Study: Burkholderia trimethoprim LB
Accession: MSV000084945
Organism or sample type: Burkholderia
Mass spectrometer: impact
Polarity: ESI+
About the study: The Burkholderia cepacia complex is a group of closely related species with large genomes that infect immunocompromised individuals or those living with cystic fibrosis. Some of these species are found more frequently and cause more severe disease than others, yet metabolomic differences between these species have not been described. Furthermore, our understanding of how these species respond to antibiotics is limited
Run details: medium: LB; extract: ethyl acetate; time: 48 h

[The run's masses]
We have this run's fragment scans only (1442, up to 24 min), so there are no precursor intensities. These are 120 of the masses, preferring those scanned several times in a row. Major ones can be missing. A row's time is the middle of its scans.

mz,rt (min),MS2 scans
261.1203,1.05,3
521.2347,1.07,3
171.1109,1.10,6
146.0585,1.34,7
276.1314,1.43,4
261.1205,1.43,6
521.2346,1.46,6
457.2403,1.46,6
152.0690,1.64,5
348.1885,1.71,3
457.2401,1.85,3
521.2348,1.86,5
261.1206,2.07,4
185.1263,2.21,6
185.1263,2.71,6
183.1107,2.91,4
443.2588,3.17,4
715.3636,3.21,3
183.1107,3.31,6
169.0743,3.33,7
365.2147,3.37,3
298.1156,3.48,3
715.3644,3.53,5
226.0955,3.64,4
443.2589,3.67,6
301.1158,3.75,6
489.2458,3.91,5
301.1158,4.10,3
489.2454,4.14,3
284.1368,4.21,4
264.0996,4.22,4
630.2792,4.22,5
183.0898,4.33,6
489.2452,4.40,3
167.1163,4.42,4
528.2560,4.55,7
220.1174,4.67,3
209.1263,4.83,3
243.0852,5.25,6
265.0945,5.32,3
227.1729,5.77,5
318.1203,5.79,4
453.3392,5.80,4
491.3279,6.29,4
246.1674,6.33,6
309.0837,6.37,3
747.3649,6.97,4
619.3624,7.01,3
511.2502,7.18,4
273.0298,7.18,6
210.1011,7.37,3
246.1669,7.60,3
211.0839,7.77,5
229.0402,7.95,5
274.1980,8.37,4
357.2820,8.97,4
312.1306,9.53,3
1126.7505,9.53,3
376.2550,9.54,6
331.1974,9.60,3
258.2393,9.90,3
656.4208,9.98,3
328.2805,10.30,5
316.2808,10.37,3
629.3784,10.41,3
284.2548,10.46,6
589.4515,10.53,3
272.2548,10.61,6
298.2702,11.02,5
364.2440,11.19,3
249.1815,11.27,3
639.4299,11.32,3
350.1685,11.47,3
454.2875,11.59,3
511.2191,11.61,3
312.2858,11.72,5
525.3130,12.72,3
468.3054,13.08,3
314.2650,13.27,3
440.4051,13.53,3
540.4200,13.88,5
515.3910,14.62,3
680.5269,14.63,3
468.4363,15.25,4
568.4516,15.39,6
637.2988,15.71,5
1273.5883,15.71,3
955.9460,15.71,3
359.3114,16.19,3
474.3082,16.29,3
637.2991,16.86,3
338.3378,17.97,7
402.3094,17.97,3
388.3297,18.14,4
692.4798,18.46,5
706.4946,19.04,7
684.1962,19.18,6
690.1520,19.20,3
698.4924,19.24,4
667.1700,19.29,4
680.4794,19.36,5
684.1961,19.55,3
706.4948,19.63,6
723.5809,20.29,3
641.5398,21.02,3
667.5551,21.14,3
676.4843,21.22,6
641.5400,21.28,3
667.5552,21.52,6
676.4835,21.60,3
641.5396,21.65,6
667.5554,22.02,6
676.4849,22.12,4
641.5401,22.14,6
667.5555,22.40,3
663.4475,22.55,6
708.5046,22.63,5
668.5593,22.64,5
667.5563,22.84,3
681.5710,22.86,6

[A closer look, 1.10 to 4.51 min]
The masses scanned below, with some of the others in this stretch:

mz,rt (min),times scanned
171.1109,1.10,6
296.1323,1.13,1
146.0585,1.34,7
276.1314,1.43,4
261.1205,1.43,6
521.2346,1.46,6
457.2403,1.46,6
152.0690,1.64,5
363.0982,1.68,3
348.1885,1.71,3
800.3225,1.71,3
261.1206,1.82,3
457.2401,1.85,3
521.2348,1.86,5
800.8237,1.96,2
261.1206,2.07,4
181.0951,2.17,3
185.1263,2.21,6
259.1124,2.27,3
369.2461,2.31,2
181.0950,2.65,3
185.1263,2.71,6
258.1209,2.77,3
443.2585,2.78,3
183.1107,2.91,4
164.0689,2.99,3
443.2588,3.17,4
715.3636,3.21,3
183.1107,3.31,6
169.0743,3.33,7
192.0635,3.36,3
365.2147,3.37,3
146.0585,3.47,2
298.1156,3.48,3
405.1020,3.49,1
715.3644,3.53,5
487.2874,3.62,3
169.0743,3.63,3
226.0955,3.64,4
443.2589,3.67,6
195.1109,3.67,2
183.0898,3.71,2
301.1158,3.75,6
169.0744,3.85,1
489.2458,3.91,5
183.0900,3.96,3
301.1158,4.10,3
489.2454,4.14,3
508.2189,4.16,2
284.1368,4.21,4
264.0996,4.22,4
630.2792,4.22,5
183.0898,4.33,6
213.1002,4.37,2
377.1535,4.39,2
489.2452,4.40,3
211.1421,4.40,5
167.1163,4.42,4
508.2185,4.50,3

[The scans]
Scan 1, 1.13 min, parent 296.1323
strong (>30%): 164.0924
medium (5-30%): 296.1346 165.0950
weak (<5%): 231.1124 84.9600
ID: Tentatively n6-ethyladenosine, CCNc1ncnc2c1ncn2C1OC(CO)C(O)C1O or a related isomer (C12H17N5O4, [M+H]+).
Peak formulas, by exact mass:
164.0924 = C7H10N5+
296.1346 = precursor

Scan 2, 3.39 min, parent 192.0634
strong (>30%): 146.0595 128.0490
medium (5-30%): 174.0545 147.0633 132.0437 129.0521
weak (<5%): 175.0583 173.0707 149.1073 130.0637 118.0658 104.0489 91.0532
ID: [M+H]+ of C10H9NO3, probably (2-oxo-2,3-dihydro-1H-indol-3-yl)acetic acid, O=C(O)CC1C(O)=Nc2ccccc21.
Structure candidates for C10H9NO3 [M+H]+, most likely first:
0.88 (2-oxo-2,3-dihydro-1H-indol-3-yl)acetic acid, O=C(O)CC1C(O)=Nc2ccccc21
0.12 something else
Peak formulas, by exact mass:
128.0490 = C9H6N+
132.0437 = C8H6NO+ from *C1C(O)=Nc2ccccc21
146.0595 = C9H8NO+
174.0545 = C10H8NO2+

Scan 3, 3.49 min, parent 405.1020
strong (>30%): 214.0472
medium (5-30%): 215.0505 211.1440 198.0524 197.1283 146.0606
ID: Tentative formulas, best first: C15H22N2O9P+, score 0.14.

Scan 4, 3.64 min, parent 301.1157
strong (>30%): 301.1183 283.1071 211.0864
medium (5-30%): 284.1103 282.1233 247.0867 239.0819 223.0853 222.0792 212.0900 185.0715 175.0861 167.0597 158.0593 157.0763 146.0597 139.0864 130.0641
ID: Tentatively 3,4,5-trihydroxy-1-(9H-pyrido[3,4-b]indol-1-yl)pentan-1-one, O=C(CC(O)C(O)CO)c1nccc2c1[nH]c1ccccc12 (C16H16N2O4, [M+H]+).
Structure candidates for C16H16N2O4 [M+H]+, most likely first:
0.55 3,4,5-trihydroxy-1-(9H-pyrido[3,4-b]indol-1-yl)pentan-1-one, O=C(CC(O)C(O)CO)c1nccc2c1[nH]c1ccccc12
0.04 3,4,5-trihydroxy-2-(9H-pyrido[3,4-b]indol-1-yl)pentanal, O=CC(c1nccc2c1[nH]c1ccccc12)C(O)C(O)CO
0.41 something else
Peak formulas, by exact mass:
130.0641 = C9H8N+
139.0864 = C7H11N2O+
146.0597 = C9H8NO+
157.0763 = C10H9N2+
158.0593 = C10H8NO+
167.0597 = C11H7N2+
175.0861 = C10H11N2O+
185.0715 = C11H9N2O+
211.0864 = C13H11N2O+
223.0853 = C14H11N2O+
239.0819 = C14H11N2O2+
247.0867 = C16H11N2O+
283.1071 = C16H15N2O3+
301.1183 = precursor

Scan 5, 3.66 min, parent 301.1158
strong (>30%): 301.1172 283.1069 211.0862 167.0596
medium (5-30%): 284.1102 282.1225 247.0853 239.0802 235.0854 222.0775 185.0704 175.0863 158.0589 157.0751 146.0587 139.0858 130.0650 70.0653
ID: Tentatively 3,4,5-trihydroxy-1-(9H-pyrido[3,4-b]indol-1-yl)pentan-1-one, O=C(CC(O)C(O)CO)c1nccc2c1[nH]c1ccccc12 (C16H16N2O4, [M+H]+).
Structure candidates for C16H16N2O4 [M+H]+, most likely first:
0.55 3,4,5-trihydroxy-1-(9H-pyrido[3,4-b]indol-1-yl)pentan-1-one, O=C(CC(O)C(O)CO)c1nccc2c1[nH]c1ccccc12
0.04 3,4,5-trihydroxy-2-(9H-pyrido[3,4-b]indol-1-yl)pentanal, O=CC(c1nccc2c1[nH]c1ccccc12)C(O)C(O)CO
0.41 something else
Peak formulas, by exact mass:
70.0653 = C4H8N+
130.0650 = C9H8N+
139.0858 = C7H11N2O+
146.0587 = C9H8NO+
157.0751 = C10H9N2+
158.0589 = C10H8NO+
167.0596 = C11H7N2+
175.0863 = C10H11N2O+
185.0704 = C11H9N2O+
211.0862 = C13H11N2O+
222.0775 = C11H12NO4+
235.0854 = C15H11N2O+
239.0802 = C14H11N2O2+
247.0853 = C16H11N2O+
283.1069 = C16H15N2O3+
301.1172 = precursor

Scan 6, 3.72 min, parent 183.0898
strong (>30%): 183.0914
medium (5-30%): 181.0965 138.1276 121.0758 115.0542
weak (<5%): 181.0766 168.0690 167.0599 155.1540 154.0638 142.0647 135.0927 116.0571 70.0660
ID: [M+H]+ of C12H10N2, probably Harman, Cc1nccc2c1[nH]c1ccccc12.
Structure candidates for C12H10N2 [M+H]+, most likely first:
0.82 Harman, Cc1nccc2c1[nH]c1ccccc12
0.18 something else
Peak formulas, by exact mass:
115.0542 = C9H7+
142.0647 = C10H8N+
154.0638 = C11H8N+
167.0599 = C11H7N2+
183.0914 = precursor

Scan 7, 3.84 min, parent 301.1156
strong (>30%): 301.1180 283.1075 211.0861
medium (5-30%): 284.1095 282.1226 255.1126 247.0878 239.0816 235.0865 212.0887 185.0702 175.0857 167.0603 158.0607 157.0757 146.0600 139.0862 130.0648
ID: Tentatively 3,4,5-trihydroxy-1-(9H-pyrido[3,4-b]indol-1-yl)pentan-1-one, O=C(CC(O)C(O)CO)c1nccc2c1[nH]c1ccccc12 (C16H16N2O4, [M+H]+).
Structure candidates for C16H16N2O4 [M+H]+, most likely first:
0.55 3,4,5-trihydroxy-1-(9H-pyrido[3,4-b]indol-1-yl)pentan-1-one, O=C(CC(O)C(O)CO)c1nccc2c1[nH]c1ccccc12
0.04 3,4,5-trihydroxy-2-(9H-pyrido[3,4-b]indol-1-yl)pentanal, O=CC(c1nccc2c1[nH]c1ccccc12)C(O)C(O)CO
0.41 something else
Peak formulas, by exact mass:
130.0648 = C9H8N+
139.0862 = C7H11N2O+
146.0600 = C9H8NO+
157.0757 = C10H9N2+
158.0607 = C10H8NO+
167.0603 = C11H7N2+
175.0857 = C10H11N2O+
185.0702 = C11H9N2O+
211.0861 = C13H11N2O+
235.0865 = C15H11N2O+
239.0816 = C14H11N2O2+
247.0878 = C16H11N2O+
255.1126 = C15H15N2O2+
283.1075 = C16H15N2O3+
301.1180 = precursor

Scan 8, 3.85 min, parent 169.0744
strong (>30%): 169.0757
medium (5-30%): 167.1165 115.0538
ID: Tentatively Norharman, c1ccc2c(c1)[nH]c1cnccc12 or a related isomer (C11H8N2, [M+H]+).
Structure candidates for C11H8N2 [M+H]+, most likely first:
0.39 Norharman, c1ccc2c(c1)[nH]c1cnccc12
0.05 5-Carboline, c1ccc2c(c1)[nH]c1ccncc12
0.04 Carboline, c1ccc2c(c1)[nH]c1ncccc12
0.52 something else
Peak formulas, by exact mass:
115.0538 = C9H7+
169.0757 = precursor

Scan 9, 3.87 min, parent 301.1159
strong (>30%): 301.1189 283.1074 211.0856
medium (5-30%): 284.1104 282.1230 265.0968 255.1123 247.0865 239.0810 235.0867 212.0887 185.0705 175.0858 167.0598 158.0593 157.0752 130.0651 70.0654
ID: Tentatively 3,4,5-trihydroxy-1-(9H-pyrido[3,4-b]indol-1-yl)pentan-1-one, O=C(CC(O)C(O)CO)c1nccc2c1[nH]c1ccccc12 (C16H16N2O4, [M+H]+).
Structure candidates for C16H16N2O4 [M+H]+, most likely first:
0.55 3,4,5-trihydroxy-1-(9H-pyrido[3,4-b]indol-1-yl)pentan-1-one, O=C(CC(O)C(O)CO)c1nccc2c1[nH]c1ccccc12
0.04 3,4,5-trihydroxy-2-(9H-pyrido[3,4-b]indol-1-yl)pentanal, O=CC(c1nccc2c1[nH]c1ccccc12)C(O)C(O)CO
0.41 something else
Peak formulas, by exact mass:
70.0654 = C4H8N+
130.0651 = C9H8N+
157.0752 = C10H9N2+
158.0593 = C10H8NO+
167.0598 = C11H7N2+
175.0858 = C10H11N2O+
185.0705 = C11H9N2O+
211.0856 = C13H11N2O+
235.0867 = C15H11N2O+
239.0810 = C14H11N2O2+
247.0865 = C16H11N2O+
255.1123 = C15H15N2O2+
265.0968 = C16H13N2O2+
283.1074 = C16H15N2O3+
301.1189 = precursor

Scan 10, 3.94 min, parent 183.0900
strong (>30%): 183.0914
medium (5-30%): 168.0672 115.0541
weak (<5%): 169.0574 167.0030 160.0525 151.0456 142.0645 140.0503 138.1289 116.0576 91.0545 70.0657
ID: [M+H]+ of C12H10N2, probably Harman, Cc1nccc2c1[nH]c1ccccc12.
Structure candidates for C12H10N2 [M+H]+, most likely first:
0.89 Harman, Cc1nccc2c1[nH]c1ccccc12
0.11 something else
Peak formulas, by exact mass:
91.0545 = C7H7+
115.0541 = C9H7+
140.0503 = C10H6N+
142.0645 = C10H8N+
183.0914 = precursor

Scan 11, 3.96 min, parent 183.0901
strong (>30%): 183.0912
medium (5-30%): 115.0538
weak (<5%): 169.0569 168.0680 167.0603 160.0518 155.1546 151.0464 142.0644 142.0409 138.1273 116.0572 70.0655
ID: [M+H]+ of C12H10N2, probably Harman, Cc1nccc2c1[nH]c1ccccc12. Class: Harmala alkaloids.
Structure candidates for C12H10N2 [M+H]+, most likely first:
0.89 Harman, Cc1nccc2c1[nH]c1ccccc12
0.11 something else
Peak formulas, by exact mass:
115.0538 = C9H7+
142.0644 = C10H8N+
167.0603 = C11H7N2+
183.0912 = precursor

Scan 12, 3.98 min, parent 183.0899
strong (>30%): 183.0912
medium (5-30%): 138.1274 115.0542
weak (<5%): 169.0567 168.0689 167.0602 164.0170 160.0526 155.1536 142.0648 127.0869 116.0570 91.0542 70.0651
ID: [M+H]+ of C12H10N2, probably Harman, Cc1nccc2c1[nH]c1ccccc12. Class: Harmala alkaloids.
Structure candidates for C12H10N2 [M+H]+, most likely first:
0.84 Harman, Cc1nccc2c1[nH]c1ccccc12
0.16 something else
Peak formulas, by exact mass:
91.0542 = C7H7+
115.0542 = C9H7+
142.0648 = C10H8N+
167.0602 = C11H7N2+
183.0912 = precursor

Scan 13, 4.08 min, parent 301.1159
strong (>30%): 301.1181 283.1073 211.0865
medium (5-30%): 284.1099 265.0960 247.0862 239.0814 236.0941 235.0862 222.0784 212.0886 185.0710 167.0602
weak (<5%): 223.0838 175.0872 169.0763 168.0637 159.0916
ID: Probably not a sample metabolite as such: calcium adduct ion, CaC7H23N3O7+.

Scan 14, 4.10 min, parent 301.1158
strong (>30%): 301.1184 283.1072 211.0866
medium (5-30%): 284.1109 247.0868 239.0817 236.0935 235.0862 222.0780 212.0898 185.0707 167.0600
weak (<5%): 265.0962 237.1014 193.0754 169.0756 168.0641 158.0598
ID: Tentatively 3,4,5-trihydroxy-1-(9H-pyrido[3,4-b]indol-1-yl)pentan-1-one, O=C(CC(O)C(O)CO)c1nccc2c1[nH]c1ccccc12 (C16H16N2O4, [M+H]+).
Structure candidates for C16H16N2O4 [M+H]+, most likely first:
0.55 3,4,5-trihydroxy-1-(9H-pyrido[3,4-b]indol-1-yl)pentan-1-one, O=C(CC(O)C(O)CO)c1nccc2c1[nH]c1ccccc12
0.45 something else
Peak formulas, by exact mass:
167.0600 = C11H7N2+
169.0756 = C11H9N2+
185.0707 = C11H9N2O+
211.0866 = C13H11N2O+
235.0862 = C15H11N2O+
239.0817 = C14H11N2O2+
247.0868 = C16H11N2O+
265.0962 = C16H13N2O2+
283.1072 = C16H15N2O3+
301.1184 = precursor

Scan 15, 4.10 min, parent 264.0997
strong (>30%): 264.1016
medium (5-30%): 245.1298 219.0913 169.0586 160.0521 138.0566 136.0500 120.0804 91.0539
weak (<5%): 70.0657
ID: Tentative composition C17H14NO2+. This scan alone may not settle the call.

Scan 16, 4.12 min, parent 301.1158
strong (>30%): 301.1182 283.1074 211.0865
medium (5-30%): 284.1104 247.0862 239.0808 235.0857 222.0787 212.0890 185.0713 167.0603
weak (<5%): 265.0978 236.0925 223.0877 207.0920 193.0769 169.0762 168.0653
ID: Probably not a sample metabolite as such: calcium adduct ion, CaC7H23N3O7+.

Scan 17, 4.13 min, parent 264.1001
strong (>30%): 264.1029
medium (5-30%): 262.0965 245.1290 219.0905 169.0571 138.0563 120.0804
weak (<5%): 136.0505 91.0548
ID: Tentative composition C17H14NO2+. This scan alone may not settle the call.

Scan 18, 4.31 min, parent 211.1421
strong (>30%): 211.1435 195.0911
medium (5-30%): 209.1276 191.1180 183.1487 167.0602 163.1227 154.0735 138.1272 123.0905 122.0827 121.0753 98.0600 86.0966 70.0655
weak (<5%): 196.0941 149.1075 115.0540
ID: Ion C11H19N2O2+, likely [M+H]+ of C11H18N2O2; structure open.

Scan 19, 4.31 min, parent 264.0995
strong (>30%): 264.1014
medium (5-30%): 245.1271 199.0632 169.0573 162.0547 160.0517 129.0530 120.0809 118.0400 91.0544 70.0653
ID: Tentative composition C17H14NO2+. This scan alone may not settle the call.
Peak formulas, by exact mass:
91.0544 = C7H7+
162.0547 = C9H8NO2+
264.1014 = precursor

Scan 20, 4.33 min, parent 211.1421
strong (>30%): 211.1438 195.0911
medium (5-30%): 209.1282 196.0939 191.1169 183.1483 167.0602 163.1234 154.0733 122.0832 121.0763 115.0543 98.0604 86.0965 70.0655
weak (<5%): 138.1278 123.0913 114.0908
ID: Ion C11H19N2O2+, likely [M+H]+ of C11H18N2O2; structure open. Much of the strong signal is not assigned to this ion.

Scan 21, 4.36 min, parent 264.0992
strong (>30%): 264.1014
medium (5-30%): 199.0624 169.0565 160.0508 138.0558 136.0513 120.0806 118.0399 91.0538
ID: Tentative composition C17H14NO2+. This scan alone may not settle the call.
Peak formulas, by exact mass:
91.0538 = C7H7+
138.0558 = C7H8NO2+
264.1014 = precursor

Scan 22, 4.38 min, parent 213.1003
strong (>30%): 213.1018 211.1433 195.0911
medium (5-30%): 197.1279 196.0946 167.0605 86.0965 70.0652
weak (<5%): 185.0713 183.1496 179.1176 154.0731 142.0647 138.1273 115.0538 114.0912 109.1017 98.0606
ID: Tentative composition C13H13N2O+. This scan alone may not settle the call.
Structure candidates for C13H12N2O [M+H]+, most likely first:
0.13 Cordysinin C, CC(O)c1nccc2c1[nH]c1ccccc12
0.09 2-(9H-beta-Carbolin-1-yl)ethanol, OCCc1nccc2c1[nH]c1ccccc12
0.03 2-(1H-perimidin-2-yl)ethanol, OCCC1=Nc2cccc3cccc(c23)N1
0.03 1-(1H-perimidin-2-yl)ethanol, CC(O)C1=Nc2cccc3cccc(c23)N1
0.72 something else
Peak formulas, by exact mass:
70.0652 = C4H8N+
98.0606 = C5H8NO+
115.0538 = C9H7+
167.0605 = C11H7N2+
195.0911 = C13H11N2+
213.1018 = precursor

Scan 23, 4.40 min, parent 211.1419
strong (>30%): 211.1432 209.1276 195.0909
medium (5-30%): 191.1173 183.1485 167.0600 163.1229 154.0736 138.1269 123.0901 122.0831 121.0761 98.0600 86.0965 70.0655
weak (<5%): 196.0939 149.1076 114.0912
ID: Ion C11H19N2O2+, likely [M+H]+ of C11H18N2O2; structure open. Class: Carboxylic acids and derivatives.
Structure candidates for C11H18N2O2 [M+H]+, most likely first:
0.23 Cyclo(proline-leucine), CC(C)CC1NC(=O)C2CCCN2C1=O
0.77 something else
Peak formulas, by exact mass:
70.0655 = C4H8N+
86.0965 = C5H12N+
98.0600 = C5H8NO+
114.0912 = C6H12NO+
121.0761 = C7H9N2+
123.0901 = C7H11N2+
138.1269 = C9H16N+
149.1076 = C9H13N2+
163.1229 = C10H15N2+
183.1485 = C10H19N2O+
211.1432 = precursor

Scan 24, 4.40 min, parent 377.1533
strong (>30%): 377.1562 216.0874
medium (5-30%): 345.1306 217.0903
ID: Ion C16H21N6O5+, likely [M+H]+ of C16H20N6O5; structure open.
Structure candidates for C16H20N6O5 [M+H]+, most likely first:
0.48 COC(=O)NC(CCc1c(C)nc2n(C)c3nc[nH]c3c(=O)n12)C(=O)OC
0.52 something else
Peak formulas, by exact mass:
345.1306 = C15H17N6O4+
377.1562 = precursor

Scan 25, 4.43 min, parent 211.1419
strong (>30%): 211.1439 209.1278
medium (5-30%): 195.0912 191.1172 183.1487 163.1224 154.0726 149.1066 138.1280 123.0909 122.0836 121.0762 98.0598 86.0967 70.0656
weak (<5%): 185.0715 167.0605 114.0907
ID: Composition C11H19N2O2+; not identified further.
Peak formulas, by exact mass:
70.0656 = C4H8N+
86.0967 = C5H12N+
98.0598 = C5H8NO+
114.0907 = C6H12NO+
121.0762 = C7H9N2+
123.0909 = C7H11N2+
138.1280 = C9H16N+
149.1066 = C9H13N2+
163.1224 = C10H15N2+
183.1487 = C10H19N2O+
211.1439 = precursor

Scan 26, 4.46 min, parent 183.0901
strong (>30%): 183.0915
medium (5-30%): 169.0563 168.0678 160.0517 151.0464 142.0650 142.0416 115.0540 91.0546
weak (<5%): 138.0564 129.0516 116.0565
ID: Composition C12H11N2+; not identified further.

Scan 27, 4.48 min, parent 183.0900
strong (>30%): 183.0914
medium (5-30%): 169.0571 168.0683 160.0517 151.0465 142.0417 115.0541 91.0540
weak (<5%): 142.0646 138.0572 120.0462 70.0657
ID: Harman, Cc1nccc2c1[nH]c1ccccc12; C12H10N2, [M+H]+. No standard was run.

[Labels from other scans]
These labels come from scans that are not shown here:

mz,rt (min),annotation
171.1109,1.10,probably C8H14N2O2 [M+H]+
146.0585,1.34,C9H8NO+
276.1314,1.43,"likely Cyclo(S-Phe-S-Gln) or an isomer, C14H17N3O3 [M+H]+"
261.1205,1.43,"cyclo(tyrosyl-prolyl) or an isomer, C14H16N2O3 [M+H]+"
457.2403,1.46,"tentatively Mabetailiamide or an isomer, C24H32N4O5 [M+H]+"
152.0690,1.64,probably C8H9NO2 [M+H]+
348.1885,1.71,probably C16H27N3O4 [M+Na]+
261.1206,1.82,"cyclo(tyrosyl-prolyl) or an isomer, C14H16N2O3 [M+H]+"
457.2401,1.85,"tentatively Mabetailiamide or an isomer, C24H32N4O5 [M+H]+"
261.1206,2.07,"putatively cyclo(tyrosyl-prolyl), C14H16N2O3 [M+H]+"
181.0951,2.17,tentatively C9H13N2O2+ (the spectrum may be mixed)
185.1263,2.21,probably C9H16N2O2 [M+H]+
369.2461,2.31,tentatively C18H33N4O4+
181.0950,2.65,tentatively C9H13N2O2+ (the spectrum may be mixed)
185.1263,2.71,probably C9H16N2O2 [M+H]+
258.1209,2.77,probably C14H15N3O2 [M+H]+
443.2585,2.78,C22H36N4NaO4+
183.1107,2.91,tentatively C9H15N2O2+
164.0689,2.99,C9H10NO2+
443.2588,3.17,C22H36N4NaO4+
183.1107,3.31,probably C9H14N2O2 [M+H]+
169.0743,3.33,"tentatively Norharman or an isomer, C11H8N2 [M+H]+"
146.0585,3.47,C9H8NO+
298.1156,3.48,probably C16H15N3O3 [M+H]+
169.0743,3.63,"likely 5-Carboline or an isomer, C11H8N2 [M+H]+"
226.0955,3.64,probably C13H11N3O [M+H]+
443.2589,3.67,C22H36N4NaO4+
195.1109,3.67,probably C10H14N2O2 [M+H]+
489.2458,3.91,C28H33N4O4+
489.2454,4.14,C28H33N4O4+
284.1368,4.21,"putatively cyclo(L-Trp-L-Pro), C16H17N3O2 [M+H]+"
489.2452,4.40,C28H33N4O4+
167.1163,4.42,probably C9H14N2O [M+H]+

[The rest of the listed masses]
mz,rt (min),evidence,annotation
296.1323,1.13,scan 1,"tentatively n6-ethyladenosine or an isomer, C12H17N5O4 [M+H]+"
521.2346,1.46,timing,probably [2M+H]+ of the molecule that gives 261.1205 (cyclo(tyrosyl-prolyl) or an isomer)
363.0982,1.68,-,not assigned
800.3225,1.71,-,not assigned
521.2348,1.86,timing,probably [2M+H]+ of the molecule that gives 261.1206 (cyclo(tyrosyl-prolyl) or an isomer)
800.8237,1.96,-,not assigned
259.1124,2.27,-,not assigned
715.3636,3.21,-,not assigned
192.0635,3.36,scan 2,"likely (2-oxo-2,3-dihydro-1H-indol-3-yl)acetic acid, C10H9NO3 [M+H]+"
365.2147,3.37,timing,probably [2M+H]+ of the molecule that gives 183.1107 (C9H14N2O2)
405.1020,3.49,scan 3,not assigned
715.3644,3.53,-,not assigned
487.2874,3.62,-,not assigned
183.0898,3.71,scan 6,"likely Harman, C12H10N2 [M+H]+"
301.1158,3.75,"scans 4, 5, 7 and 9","tentatively 3,4,5-trihydroxy-1-(9H-pyrido[3,4-b]indol-1-yl)pentan-1-one, C16H16N2O4 [M+H]+"
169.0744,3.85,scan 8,"tentatively Norharman or an isomer, C11H8N2 [M+H]+"
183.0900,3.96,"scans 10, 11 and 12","likely Harman, C12H10N2 [M+H]+"
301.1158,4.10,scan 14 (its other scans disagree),"tentatively 3,4,5-trihydroxy-1-(9H-pyrido[3,4-b]indol-1-yl)pentan-1-one, C16H16N2O4 [M+H]+"
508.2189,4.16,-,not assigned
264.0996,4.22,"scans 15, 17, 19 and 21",tentatively C17H14NO2+
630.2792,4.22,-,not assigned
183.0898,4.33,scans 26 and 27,"likely Harman, C12H10N2 [M+H]+"
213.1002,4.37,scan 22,tentatively C13H13N2O+
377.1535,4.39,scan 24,probably C16H20N6O5 [M+H]+
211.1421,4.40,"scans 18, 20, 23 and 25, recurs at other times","probably C11H18N2O2 [M+H]+ (perhaps background, or a peak's tail)"
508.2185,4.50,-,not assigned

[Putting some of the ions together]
- At 1.43 min, 2 masses probably come from one molecule, cyclo(tyrosyl-prolyl) or an isomer (C14H16N2O3): 261.1205 [M+H]+ and 521.2346 [2M+H]+.
- At 1.82 min, 2 masses probably come from one molecule, cyclo(tyrosyl-prolyl) or an isomer (C14H16N2O3): 261.1206 [M+H]+ and 521.2348 [2M+H]+.
- At 3.31 min, 2 masses probably come from one molecule, C9H14N2O2: 183.1107 [M+H]+ and 365.2147 [2M+H]+.